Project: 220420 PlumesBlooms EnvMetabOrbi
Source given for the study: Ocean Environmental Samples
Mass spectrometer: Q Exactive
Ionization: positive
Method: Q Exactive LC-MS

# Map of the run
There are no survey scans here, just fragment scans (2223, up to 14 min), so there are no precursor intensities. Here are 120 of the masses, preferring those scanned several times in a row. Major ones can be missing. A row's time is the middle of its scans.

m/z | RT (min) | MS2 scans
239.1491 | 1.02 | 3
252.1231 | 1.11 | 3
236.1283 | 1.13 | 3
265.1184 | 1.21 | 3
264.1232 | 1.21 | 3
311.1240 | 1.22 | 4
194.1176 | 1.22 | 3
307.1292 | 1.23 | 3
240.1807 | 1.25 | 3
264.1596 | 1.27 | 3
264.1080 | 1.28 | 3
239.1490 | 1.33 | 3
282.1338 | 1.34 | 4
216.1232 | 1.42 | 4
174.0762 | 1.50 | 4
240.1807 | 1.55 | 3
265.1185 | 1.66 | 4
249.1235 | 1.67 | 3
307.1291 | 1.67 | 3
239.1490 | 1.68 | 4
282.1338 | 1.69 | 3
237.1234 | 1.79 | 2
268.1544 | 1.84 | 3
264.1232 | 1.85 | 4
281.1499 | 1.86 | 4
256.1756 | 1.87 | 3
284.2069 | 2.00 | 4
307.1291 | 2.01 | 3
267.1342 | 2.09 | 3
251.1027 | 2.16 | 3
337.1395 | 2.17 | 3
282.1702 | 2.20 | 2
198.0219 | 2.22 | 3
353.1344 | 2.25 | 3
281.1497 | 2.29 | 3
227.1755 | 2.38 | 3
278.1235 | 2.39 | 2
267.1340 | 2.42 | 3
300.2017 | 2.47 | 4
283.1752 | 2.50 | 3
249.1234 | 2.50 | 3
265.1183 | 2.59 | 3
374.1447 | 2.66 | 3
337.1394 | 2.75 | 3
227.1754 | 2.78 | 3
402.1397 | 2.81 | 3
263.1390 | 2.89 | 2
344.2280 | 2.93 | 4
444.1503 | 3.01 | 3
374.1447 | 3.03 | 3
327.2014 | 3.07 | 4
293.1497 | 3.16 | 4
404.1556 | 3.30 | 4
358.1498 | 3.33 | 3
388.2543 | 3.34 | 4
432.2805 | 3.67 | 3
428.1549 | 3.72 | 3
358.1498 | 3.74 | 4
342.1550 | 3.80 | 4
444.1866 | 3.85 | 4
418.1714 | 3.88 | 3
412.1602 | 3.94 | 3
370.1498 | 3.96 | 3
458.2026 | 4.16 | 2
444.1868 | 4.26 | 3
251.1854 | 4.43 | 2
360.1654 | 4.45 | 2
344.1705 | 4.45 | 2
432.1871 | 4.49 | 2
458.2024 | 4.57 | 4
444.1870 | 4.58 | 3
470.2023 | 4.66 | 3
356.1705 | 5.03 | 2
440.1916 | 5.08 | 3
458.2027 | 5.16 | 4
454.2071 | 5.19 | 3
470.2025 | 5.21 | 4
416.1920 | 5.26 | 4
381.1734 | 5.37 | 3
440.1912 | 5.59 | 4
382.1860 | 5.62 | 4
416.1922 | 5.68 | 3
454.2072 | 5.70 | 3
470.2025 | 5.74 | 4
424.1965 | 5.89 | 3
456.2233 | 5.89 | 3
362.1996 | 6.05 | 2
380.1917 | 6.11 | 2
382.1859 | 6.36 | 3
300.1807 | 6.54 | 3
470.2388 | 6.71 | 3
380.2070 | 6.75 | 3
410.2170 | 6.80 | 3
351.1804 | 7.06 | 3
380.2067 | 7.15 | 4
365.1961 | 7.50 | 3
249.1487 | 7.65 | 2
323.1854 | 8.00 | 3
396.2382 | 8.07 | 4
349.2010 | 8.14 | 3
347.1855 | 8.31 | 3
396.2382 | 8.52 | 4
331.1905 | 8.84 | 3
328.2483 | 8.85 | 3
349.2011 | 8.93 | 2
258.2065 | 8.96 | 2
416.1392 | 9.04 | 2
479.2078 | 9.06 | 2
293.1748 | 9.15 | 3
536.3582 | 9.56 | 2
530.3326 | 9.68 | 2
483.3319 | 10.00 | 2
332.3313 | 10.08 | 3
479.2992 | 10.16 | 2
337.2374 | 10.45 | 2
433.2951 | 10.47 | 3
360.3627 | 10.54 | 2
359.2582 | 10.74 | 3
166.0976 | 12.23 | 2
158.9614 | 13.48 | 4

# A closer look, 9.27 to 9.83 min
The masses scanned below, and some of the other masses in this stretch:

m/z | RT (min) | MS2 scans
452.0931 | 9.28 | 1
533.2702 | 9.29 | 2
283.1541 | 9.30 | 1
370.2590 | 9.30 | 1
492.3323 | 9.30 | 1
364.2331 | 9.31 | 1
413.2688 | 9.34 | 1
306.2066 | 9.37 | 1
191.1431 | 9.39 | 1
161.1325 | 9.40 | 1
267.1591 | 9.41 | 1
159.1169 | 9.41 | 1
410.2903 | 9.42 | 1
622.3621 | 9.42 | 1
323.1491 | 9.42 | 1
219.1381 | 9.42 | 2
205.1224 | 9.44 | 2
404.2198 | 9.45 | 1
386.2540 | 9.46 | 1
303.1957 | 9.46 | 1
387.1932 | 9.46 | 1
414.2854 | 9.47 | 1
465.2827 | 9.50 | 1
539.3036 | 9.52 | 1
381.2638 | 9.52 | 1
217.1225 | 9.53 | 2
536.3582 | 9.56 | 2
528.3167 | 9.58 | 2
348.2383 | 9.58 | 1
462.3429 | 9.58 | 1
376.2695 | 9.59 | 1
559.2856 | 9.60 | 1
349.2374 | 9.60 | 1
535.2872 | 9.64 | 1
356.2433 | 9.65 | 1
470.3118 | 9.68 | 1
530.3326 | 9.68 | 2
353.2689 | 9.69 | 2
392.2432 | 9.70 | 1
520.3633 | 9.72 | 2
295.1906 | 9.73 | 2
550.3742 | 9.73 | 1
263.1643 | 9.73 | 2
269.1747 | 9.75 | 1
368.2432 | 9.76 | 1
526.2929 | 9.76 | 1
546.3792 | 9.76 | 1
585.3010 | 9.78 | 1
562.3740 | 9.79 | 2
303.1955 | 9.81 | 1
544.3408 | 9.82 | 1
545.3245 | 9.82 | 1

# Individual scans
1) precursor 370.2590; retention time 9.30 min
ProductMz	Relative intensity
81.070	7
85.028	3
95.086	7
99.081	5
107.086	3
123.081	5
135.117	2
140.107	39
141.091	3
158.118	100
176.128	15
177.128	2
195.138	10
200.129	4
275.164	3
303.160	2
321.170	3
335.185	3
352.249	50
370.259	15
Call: C20H36NO5+; most likely C20H35NO5 as [M+H]+. No structure assigned.
Annotated peaks:
  370.259 = precursor
  352.249 = C20H34NO4+ (H2O lost)
  195.138 = C12H19O2+ (C8H17NO3 lost)
  176.128 = C8H18NO3+ (C12H18O2 lost)
  158.118 = C8H16NO2+
  140.107 = C8H14NO+
  123.081 = C8H11O+
  99.081 = C6H11O+
  95.086 = C7H11+
  81.070 = C6H9+

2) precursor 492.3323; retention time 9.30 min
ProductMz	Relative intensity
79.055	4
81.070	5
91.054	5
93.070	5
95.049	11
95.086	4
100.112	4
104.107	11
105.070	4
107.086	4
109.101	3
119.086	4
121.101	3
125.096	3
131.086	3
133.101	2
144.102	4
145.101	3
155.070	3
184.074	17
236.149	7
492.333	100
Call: Lipid: LDGTS 18:5 (C28H45NO6, [M+H]+).
Annotated peaks:
  492.333 = precursor
  236.149 = C10H22NO5+
  155.070 = C8H11O3+
  144.102 = C7H14NO2+
  131.086 = C10H11+
  125.096 = C8H13O+
  119.086 = C9H11+
  109.101 = C8H13+
  107.086 = C8H11+
  105.070 = C8H9+
  100.112 = C6H14N+
  95.086 = C7H11+
  95.049 = C6H7O+
  93.070 = C7H9+
  91.054 = C7H7+
  81.070 = C6H9+
  79.055 = C6H7+

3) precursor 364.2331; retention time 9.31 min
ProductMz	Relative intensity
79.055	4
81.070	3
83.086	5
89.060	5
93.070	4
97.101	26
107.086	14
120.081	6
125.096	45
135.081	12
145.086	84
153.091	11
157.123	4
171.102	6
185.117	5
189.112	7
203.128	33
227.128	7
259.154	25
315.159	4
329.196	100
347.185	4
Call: C17H34NO7+; most likely C17H30O7 as [M+NH4]+. No structure assigned.
Annotated peaks:
  329.196 = C17H29O6+ (H2O + NH3 lost)
  259.154 = C13H23O5+ (C4H11NO2 lost)
  203.128 = C10H19O4+ (C7H15NO3 lost)
  189.112 = C9H17O4+ (C8H17NO3 lost)
  185.117 = C10H17O3+ (C7H17NO4 lost)
  171.102 = C9H15O3+ (C8H19NO4 lost)
  153.091 = C9H13O2+
  125.096 = C8H13O+
  107.086 = C8H11+
  97.101 = C7H13+
  89.060 = C4H9O2+
  83.086 = C6H11+

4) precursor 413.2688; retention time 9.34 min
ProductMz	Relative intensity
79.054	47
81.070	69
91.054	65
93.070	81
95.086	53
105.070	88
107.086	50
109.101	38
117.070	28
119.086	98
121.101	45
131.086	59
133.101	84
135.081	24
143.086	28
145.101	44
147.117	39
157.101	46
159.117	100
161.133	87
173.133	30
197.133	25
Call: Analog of Bufalin (CC12CCC(O)CC1CCC1C2CCC2(C)C(c3ccc(=O)oc3)CCC12O); mass difference +26.0157, +C2H2. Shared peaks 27, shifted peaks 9. Formula C26H36O4, [M+H]+. Likely change: C2H2 more (two carbons and a double bond). The formula is firmer than the structure.
Annotated peaks:
  197.133 = C15H17+
  173.133 = C13H17+
  161.133 = C12H17+
  157.101 = C12H13+
  147.117 = C11H15+
  143.086 = C11H11+
  131.086 = C10H11+
  119.086 = C9H11+
  117.070 = C9H9+
  109.101 = C8H13+
  107.086 = C8H11+
  105.070 = C8H9+
  95.086 = C7H11+
  93.070 = C7H9+
  91.054 = C7H7+
  81.070 = C6H9+
  79.054 = C6H7+

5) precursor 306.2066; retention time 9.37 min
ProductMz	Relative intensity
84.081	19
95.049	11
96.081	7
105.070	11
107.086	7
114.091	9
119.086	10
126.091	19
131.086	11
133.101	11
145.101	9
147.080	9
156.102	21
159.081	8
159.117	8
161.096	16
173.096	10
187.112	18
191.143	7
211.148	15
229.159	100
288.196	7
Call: Composition C18H28NO3+; not identified further.
Annotated peaks:
  288.196 = C18H26NO2+ (H2O lost)
  229.159 = C16H21O+ (C2H7NO2 lost)
  211.148 = C16H19+
  191.143 = C13H19O+ (C5H9NO2 lost)
  187.112 = C13H15O+ (C5H13NO2 lost)
  173.096 = C12H13O+ (C6H15NO2 lost)
  161.096 = C11H13O+ (C7H15NO2 lost)
  159.081 = C11H11O+ (C7H17NO2 lost)
  156.102 = C8H14NO2+ (C10H14O lost)
  147.080 = C10H11O+ (C8H17NO2 lost)
  131.086 = C10H11+ (C8H17NO3 lost)
  126.091 = C7H12NO+ (C11H16O2 lost)
  119.086 = C9H11+ (C9H17NO3 lost)
  114.091 = C6H12NO+ (C12H16O2 lost)
  107.086 = C8H11+ (C10H17NO3 lost)
  105.070 = C8H9+
  96.081 = C6H10N+
  95.049 = C6H7O+
  84.081 = C5H10N+

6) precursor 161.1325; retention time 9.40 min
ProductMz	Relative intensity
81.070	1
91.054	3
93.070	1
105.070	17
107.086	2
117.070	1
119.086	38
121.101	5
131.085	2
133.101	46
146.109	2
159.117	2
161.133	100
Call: Composition C12H17+; not identified further.
Annotated peaks:
  161.133 = precursor
  119.086 = C9H11+ (C3H6 lost)
  107.086 = C8H11+ (C4H6 lost)
  105.070 = C8H9+ (C4H8 lost)
  91.054 = C7H7+ (C5H10 lost)

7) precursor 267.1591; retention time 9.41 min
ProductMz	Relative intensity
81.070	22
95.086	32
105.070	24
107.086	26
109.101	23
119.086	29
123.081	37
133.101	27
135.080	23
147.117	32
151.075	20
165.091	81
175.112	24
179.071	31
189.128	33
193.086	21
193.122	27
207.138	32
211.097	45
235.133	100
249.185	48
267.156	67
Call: Neutral losses: CH4O to 235.133, C4H8 to 211.097, C2H4O2 to 207.138. By mass alone: 165.091 C10H13O2+, 151.075 C9H11O2+, 147.117 C11H15+, 123.081 C8H11O+, 119.086 C9H11+, 109.101 C8H13+, 107.086 C8H11+, 105.070 C8H9+, 95.086 C7H11+, 81.070 C6H9+. No formula scored well. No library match.

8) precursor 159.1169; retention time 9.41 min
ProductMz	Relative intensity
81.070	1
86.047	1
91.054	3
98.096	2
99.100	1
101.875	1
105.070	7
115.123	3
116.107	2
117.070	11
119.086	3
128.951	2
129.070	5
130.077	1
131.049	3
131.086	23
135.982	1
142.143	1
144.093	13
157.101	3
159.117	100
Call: Composition C12H15+; not identified further.
Annotated peaks:
  144.093 = C11H12+•
  131.086 = C10H11+ (C2H4 lost)
  129.070 = C10H9+ (C2H6 lost)
  119.086 = C9H11+ (C3H4 lost)
  117.070 = C9H9+ (C3H6 lost)
  105.070 = C8H9+ (C4H6 lost)
  91.054 = C7H7+ (C5H8 lost)
  81.070 = C6H9+ (C6H6 lost)

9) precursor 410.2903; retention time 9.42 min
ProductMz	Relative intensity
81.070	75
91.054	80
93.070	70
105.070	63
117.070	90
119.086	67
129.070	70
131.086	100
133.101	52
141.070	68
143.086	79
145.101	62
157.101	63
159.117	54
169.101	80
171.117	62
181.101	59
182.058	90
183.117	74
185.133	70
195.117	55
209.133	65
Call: C23H40NO5+; most likely C23H36O5 as [M+NH4]+. No structure assigned.
Annotated peaks:
  209.133 = C16H17+
  195.117 = C15H15+
  185.133 = C14H17+
  183.117 = C14H15+
  182.058 = C9H10O4+•
  181.101 = C14H13+
  171.117 = C13H15+
  169.101 = C13H13+
  157.101 = C12H13+
  143.086 = C11H11+
  141.070 = C11H9+
  131.086 = C10H11+
  129.070 = C10H9+
  119.086 = C9H11+
  117.070 = C9H9+
  105.070 = C8H9+
  93.070 = C7H9+
  91.054 = C7H7+
  81.070 = C6H9+

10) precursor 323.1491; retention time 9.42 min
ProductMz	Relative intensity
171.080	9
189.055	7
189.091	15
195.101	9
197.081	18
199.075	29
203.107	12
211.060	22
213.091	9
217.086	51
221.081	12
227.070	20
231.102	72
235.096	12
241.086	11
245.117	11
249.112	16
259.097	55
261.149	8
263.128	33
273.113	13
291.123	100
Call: [M+H]+ of C17H22O6; a weak lead is COC(=O)CCC(C)=CCC1=C(C)C(=O)C(OC)=C(OC)C1=O or something close to it.
Chance of each structure for C17H22O6 [M+H]+:
  0.35 COC(=O)CCC(C)=CCC1=C(C)C(=O)C(OC)=C(OC)C1=O
  0.03 COC(=O)C1CCC(C2=C(C)C(=O)C(OC)=C(OC)C2=O)CC1
  0.62 not listed
Annotated peaks:
  291.123 = C16H19O5+ (CH4O lost)
  273.113 = C16H17O4+
  263.128 = C15H19O4+ (C2H4O2 lost)
  261.149 = C16H21O3+ (CH2O3 lost)
  259.097 = C15H15O4+
  249.112 = C14H17O4+ (C3H6O2 lost)
  245.117 = C15H17O3+ (C2H6O3 lost)
  241.086 = C15H13O3+
  235.096 = C13H15O4+ (C4H8O2 lost)
  231.102 = C14H15O3+ (C3H8O3 lost)
  227.070 = C14H11O3+
  221.081 = C12H13O4+ (C5H10O2 lost)
  217.086 = C13H13O3+ (C4H10O3 lost)
  213.091 = C14H13O2+
  211.060 = C10H11O5+ (C7H12O lost)
  203.107 = C13H15O2+ (C4H8O4 lost)
  197.081 = C10H13O4+ (C7H10O2 lost)
  195.101 = C11H15O3+ (C6H8O3 lost)
  189.091 = C12H13O2+ (C5H10O4 lost)
  189.055 = C11H9O3+ (C6H14O3 lost)
  171.080 = C12H11O+ (C5H12O5 lost)

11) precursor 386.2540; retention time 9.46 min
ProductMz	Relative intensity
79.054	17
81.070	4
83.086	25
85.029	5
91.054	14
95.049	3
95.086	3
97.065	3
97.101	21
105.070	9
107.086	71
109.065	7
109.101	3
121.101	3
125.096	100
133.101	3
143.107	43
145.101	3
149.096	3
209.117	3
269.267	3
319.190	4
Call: C20H36NO6+; most likely C20H32O6 as [M+NH4]+. No structure assigned.
Annotated peaks:
  143.107 = C8H15O2+
  125.096 = C8H13O+
  109.065 = C7H9O+
  107.086 = C8H11+
  105.070 = C8H9+
  97.101 = C7H13+
  91.054 = C7H7+
  85.029 = C4H5O2+
  83.086 = C6H11+
  79.054 = C6H7+

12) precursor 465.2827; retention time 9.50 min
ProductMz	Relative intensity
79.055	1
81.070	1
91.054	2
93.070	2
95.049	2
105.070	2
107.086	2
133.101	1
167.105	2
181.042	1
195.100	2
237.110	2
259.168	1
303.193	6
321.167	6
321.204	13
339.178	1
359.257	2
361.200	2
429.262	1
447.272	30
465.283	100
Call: C24H42NaO7+; most likely C24H42O7 as [M+Na]+. No structure assigned.
Annotated peaks:
  465.283 = precursor
  447.272 = C24H40NaO6+ (H2O lost)
  361.200 = C19H30NaO5+ (C5H12O2 lost)
  339.178 = C16H28NaO6+ (C8H14O lost)
  321.204 = C17H30NaO4+ (C7H12O3 lost)
  321.167 = C16H26NaO5+ (C8H16O2 lost)
  303.193 = C17H28NaO3+ (C7H14O4 lost)
  237.110 = C11H18NaO4+
  195.100 = C9H16NaO3+
  167.105 = C8H16NaO2+
  107.086 = C8H11+
  105.070 = C8H9+
  95.049 = C6H7O+
  93.070 = C7H9+
  91.054 = C7H7+
  81.070 = C6H9+

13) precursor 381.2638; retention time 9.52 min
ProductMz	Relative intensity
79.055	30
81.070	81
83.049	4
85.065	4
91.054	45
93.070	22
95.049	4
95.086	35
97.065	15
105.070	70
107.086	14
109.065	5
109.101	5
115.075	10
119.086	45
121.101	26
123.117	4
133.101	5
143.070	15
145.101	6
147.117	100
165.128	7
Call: C22H37O5+; most likely C22H36O5 as [M+H]+. No structure assigned.
Annotated peaks:
  165.128 = C11H17O+
  147.117 = C11H15+
  143.070 = C7H11O3+
  119.086 = C9H11+
  115.075 = C6H11O2+
  109.101 = C8H13+
  109.065 = C7H9O+
  107.086 = C8H11+
  105.070 = C8H9+
  97.065 = C6H9O+
  95.086 = C7H11+
  95.049 = C6H7O+
  93.070 = C7H9+
  91.054 = C7H7+
  83.049 = C5H7O+
  81.070 = C6H9+
  79.055 = C6H7+

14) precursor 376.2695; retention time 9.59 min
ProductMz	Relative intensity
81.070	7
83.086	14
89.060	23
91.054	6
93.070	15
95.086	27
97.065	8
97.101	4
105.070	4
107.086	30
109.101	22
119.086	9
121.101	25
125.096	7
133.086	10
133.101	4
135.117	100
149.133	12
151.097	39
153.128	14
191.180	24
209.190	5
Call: C19H38NO6+; most likely C19H34O6 as [M+NH4]+. No structure assigned.
Annotated peaks:
  209.190 = C14H25O+ (C5H13NO5 lost)
  191.180 = C14H23+
  153.128 = C10H17O+
  151.097 = C6H15O4+
  149.133 = C11H17+
  135.117 = C10H15+
  125.096 = C8H13O+
  119.086 = C9H11+
  109.101 = C8H13+
  107.086 = C8H11+
  105.070 = C8H9+
  97.101 = C7H13+
  97.065 = C6H9O+
  95.086 = C7H11+
  93.070 = C7H9+
  91.054 = C7H7+
  89.060 = C4H9O2+
  83.086 = C6H11+
  81.070 = C6H9+

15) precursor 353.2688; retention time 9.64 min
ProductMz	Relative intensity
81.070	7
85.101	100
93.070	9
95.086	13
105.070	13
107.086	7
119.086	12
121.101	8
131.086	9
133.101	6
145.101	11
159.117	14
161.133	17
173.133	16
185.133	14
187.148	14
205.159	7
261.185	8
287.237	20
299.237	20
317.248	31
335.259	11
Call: C21H37O4+; most likely C21H36O4 as [M+H]+. No structure assigned.
Annotated peaks:
  335.259 = C21H35O3+ (H2O lost)
  317.248 = C21H33O2+ (2 H2O lost)
  299.237 = C21H31O+ (3 H2O lost)
  287.237 = C20H31O+
  205.159 = C14H21O+ (C7H16O3 lost)
  187.148 = C14H19+
  185.133 = C14H17+
  173.133 = C13H17+
  161.133 = C12H17+ (C9H20O4 lost)
  131.086 = C10H11+
  119.086 = C9H11+
  107.086 = C8H11+
  105.070 = C8H9+
  95.086 = C7H11+
  93.070 = C7H9+
  85.101 = C6H13+
  81.070 = C6H9+

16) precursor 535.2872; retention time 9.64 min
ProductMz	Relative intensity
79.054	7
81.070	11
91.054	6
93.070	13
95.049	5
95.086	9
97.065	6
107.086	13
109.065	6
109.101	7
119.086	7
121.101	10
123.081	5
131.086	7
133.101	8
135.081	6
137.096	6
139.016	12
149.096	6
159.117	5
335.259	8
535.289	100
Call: C27H44NaO9+; most likely C27H44O9 as [M+Na]+. No structure assigned. This ion alone may not settle the call.
Annotated peaks:
  535.289 = precursor
  335.259 = C21H35O3+
  149.096 = C10H13O+
  137.096 = C9H13O+
  131.086 = C10H11+
  123.081 = C8H11O+
  119.086 = C9H11+
  109.101 = C8H13+
  109.065 = C7H9O+
  107.086 = C8H11+
  97.065 = C6H9O+
  95.086 = C7H11+
  95.049 = C6H7O+
  93.070 = C7H9+
  91.054 = C7H7+
  81.070 = C6H9+
  79.054 = C6H7+

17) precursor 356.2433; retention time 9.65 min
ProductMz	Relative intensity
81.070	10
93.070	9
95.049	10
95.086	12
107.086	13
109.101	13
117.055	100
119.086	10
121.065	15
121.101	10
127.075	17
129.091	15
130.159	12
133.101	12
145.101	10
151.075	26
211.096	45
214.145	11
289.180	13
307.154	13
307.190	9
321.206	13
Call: Composition C19H34NO5+; not identified further.
Annotated peaks:
  321.206 = C19H29O4+ (H2O + NH3 lost)
  307.190 = C18H27O4+
  289.180 = C18H25O3+
  214.145 = C11H20NO3+ (C8H14O2 lost)
  211.096 = C11H15O4+ (C8H19NO lost)
  151.075 = C9H11O2+
  129.091 = C7H13O2+
  127.075 = C7H11O2+
  121.065 = C8H9O+
  119.086 = C9H11+
  117.055 = C5H9O3+
  109.101 = C8H13+
  107.086 = C8H11+
  95.086 = C7H11+
  95.049 = C6H7O+
  93.070 = C7H9+
  81.070 = C6H9+

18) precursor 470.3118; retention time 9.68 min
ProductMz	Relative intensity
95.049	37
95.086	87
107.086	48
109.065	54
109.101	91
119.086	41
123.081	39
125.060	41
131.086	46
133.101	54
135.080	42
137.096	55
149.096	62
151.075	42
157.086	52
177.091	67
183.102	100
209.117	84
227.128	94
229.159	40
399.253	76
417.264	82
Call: C25H44NO7+; most likely C25H40O7 as [M+NH4]+. No structure assigned.
Annotated peaks:
  417.264 = C25H37O5+ (2 H2O + NH3 lost)
  399.253 = C25H35O4+
  229.159 = C16H21O+
  227.128 = C12H19O4+
  209.117 = C12H17O3+
  183.102 = C10H15O3+
  177.091 = C11H13O2+
  157.086 = C8H13O3+
  151.075 = C9H11O2+
  149.096 = C10H13O+
  137.096 = C9H13O+
  131.086 = C10H11+
  125.060 = C7H9O2+
  123.081 = C8H11O+
  119.086 = C9H11+
  109.101 = C8H13+
  109.065 = C7H9O+
  107.086 = C8H11+
  95.086 = C7H11+
  95.049 = C6H7O+

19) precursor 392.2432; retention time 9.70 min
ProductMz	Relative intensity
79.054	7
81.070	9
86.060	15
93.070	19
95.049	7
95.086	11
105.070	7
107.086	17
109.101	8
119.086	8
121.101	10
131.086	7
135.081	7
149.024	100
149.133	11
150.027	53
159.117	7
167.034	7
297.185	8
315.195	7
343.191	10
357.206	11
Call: C22H34NO5+; most likely C22H30O5 as [M+NH4]+. No structure assigned.
Annotated peaks:
  357.206 = C22H29O4+ (H2O + NH3 lost)
  343.191 = C21H27O4+
  315.195 = C20H27O3+ (C2H7NO2 lost)
  297.185 = C20H25O2+
  167.034 = C8H7O4+
  149.133 = C11H17+
  149.024 = C8H5O3+
  131.086 = C10H11+
  119.086 = C9H11+
  109.101 = C8H13+
  107.086 = C8H11+
  105.070 = C8H9+
  95.086 = C7H11+
  95.049 = C6H7O+
  93.070 = C7H9+
  81.070 = C6H9+
  79.054 = C6H7+

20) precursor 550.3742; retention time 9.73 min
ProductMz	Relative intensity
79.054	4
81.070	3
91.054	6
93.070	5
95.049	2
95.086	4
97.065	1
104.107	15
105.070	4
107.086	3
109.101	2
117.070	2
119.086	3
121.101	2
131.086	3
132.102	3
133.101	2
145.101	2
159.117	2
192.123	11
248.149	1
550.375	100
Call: Best ion formula, uncertain: C31H52NO7+.
Annotated peaks:
  550.375 = precursor
  248.149 = C11H22NO5+
  192.123 = C8H18NO4+
  132.102 = C6H14NO2+
  131.086 = C10H11+
  119.086 = C9H11+
  117.070 = C9H9+
  109.101 = C8H13+
  107.086 = C8H11+
  105.070 = C8H9+
  104.107 = C5H14NO+
  97.065 = C6H9O+
  95.086 = C7H11+
  95.049 = C6H7O+
  93.070 = C7H9+
  91.054 = C7H7+
  81.070 = C6H9+
  79.054 = C6H7+

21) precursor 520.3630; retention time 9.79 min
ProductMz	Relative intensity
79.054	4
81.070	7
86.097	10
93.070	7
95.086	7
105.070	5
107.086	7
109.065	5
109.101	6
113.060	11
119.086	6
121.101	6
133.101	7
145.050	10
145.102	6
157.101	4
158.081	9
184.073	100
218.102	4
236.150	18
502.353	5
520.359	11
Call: Formula only (level 4): ion C30H50NO6+; adduct uncertain.
Annotated peaks:
  520.359 = precursor
  502.353 = C30H48NO5+ (H2O lost)
  236.150 = C10H22NO5+
  218.102 = C9H16NO5+
  158.081 = C7H12NO3+
  157.101 = C12H13+
  145.050 = C6H9O4+
  119.086 = C9H11+
  113.060 = C6H9O2+
  109.101 = C8H13+
  109.065 = C7H9O+
  107.086 = C8H11+
  105.070 = C8H9+
  95.086 = C7H11+
  93.070 = C7H9+
  86.097 = C5H12N+
  81.070 = C6H9+
  79.054 = C6H7+

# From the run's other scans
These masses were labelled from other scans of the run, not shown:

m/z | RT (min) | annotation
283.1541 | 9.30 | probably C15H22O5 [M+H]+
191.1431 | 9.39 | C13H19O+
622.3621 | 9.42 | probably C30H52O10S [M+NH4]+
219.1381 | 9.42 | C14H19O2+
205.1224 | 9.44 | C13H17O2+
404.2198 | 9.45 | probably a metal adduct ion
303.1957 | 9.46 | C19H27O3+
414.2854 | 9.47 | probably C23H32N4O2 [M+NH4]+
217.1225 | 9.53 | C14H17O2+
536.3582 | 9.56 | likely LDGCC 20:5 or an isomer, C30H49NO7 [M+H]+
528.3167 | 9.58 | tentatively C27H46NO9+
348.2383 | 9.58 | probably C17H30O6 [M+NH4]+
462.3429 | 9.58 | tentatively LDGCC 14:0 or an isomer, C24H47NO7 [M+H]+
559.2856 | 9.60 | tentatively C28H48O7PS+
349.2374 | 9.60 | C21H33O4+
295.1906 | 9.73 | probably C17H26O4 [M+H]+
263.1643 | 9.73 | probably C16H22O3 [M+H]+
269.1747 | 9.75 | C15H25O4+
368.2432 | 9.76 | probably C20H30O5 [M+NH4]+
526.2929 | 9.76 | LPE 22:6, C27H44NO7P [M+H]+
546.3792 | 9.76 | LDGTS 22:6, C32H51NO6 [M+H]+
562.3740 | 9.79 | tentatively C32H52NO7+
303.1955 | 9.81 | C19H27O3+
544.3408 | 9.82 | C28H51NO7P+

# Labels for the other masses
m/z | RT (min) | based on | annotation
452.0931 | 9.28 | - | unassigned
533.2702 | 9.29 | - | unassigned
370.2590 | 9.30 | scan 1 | probably C20H35NO5 [M+H]+
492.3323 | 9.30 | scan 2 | LDGTS 18:5, C28H45NO6 [M+H]+
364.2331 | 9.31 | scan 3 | probably C17H30O7 [M+NH4]+
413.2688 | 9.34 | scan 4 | probably C26H36O4 [M+H]+
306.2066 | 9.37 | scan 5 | C18H28NO3+
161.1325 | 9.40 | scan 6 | C12H17+
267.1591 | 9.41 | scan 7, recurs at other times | unassigned (perhaps background, or a peak's tail)
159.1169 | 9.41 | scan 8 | C12H15+
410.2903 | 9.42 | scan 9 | probably C23H36O5 [M+NH4]+
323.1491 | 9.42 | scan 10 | tentatively COC(=O)CCC(C)=CCC1=C(C)C(=O)C(OC)=C(OC)C1=O or an isomer, C17H22O6 [M+H]+
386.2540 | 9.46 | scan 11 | probably C20H32O6 [M+NH4]+
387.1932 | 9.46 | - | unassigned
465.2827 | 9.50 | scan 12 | probably C24H42O7 [M+Na]+
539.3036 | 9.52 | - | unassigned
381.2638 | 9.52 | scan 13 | probably C22H36O5 [M+H]+
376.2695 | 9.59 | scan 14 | probably C19H34O6 [M+NH4]+
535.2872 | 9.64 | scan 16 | probably C27H44O9 [M+Na]+
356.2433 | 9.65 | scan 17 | C19H34NO5+
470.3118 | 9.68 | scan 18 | probably C25H40O7 [M+NH4]+
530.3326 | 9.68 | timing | probably [M+NH4]+ of the molecule that gives 535.2872 (C27H44O9)
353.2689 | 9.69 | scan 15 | probably C21H36O4 [M+H]+
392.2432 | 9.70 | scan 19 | probably C22H30O5 [M+NH4]+
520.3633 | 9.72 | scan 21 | C30H50NO6+
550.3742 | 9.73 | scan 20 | tentatively C31H52NO7+
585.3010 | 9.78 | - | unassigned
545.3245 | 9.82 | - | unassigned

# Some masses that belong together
- At 9.64 min, 2 masses probably come from one molecule, C27H44O9: 535.2872 [M+Na]+ and 530.3326 [M+NH4]+.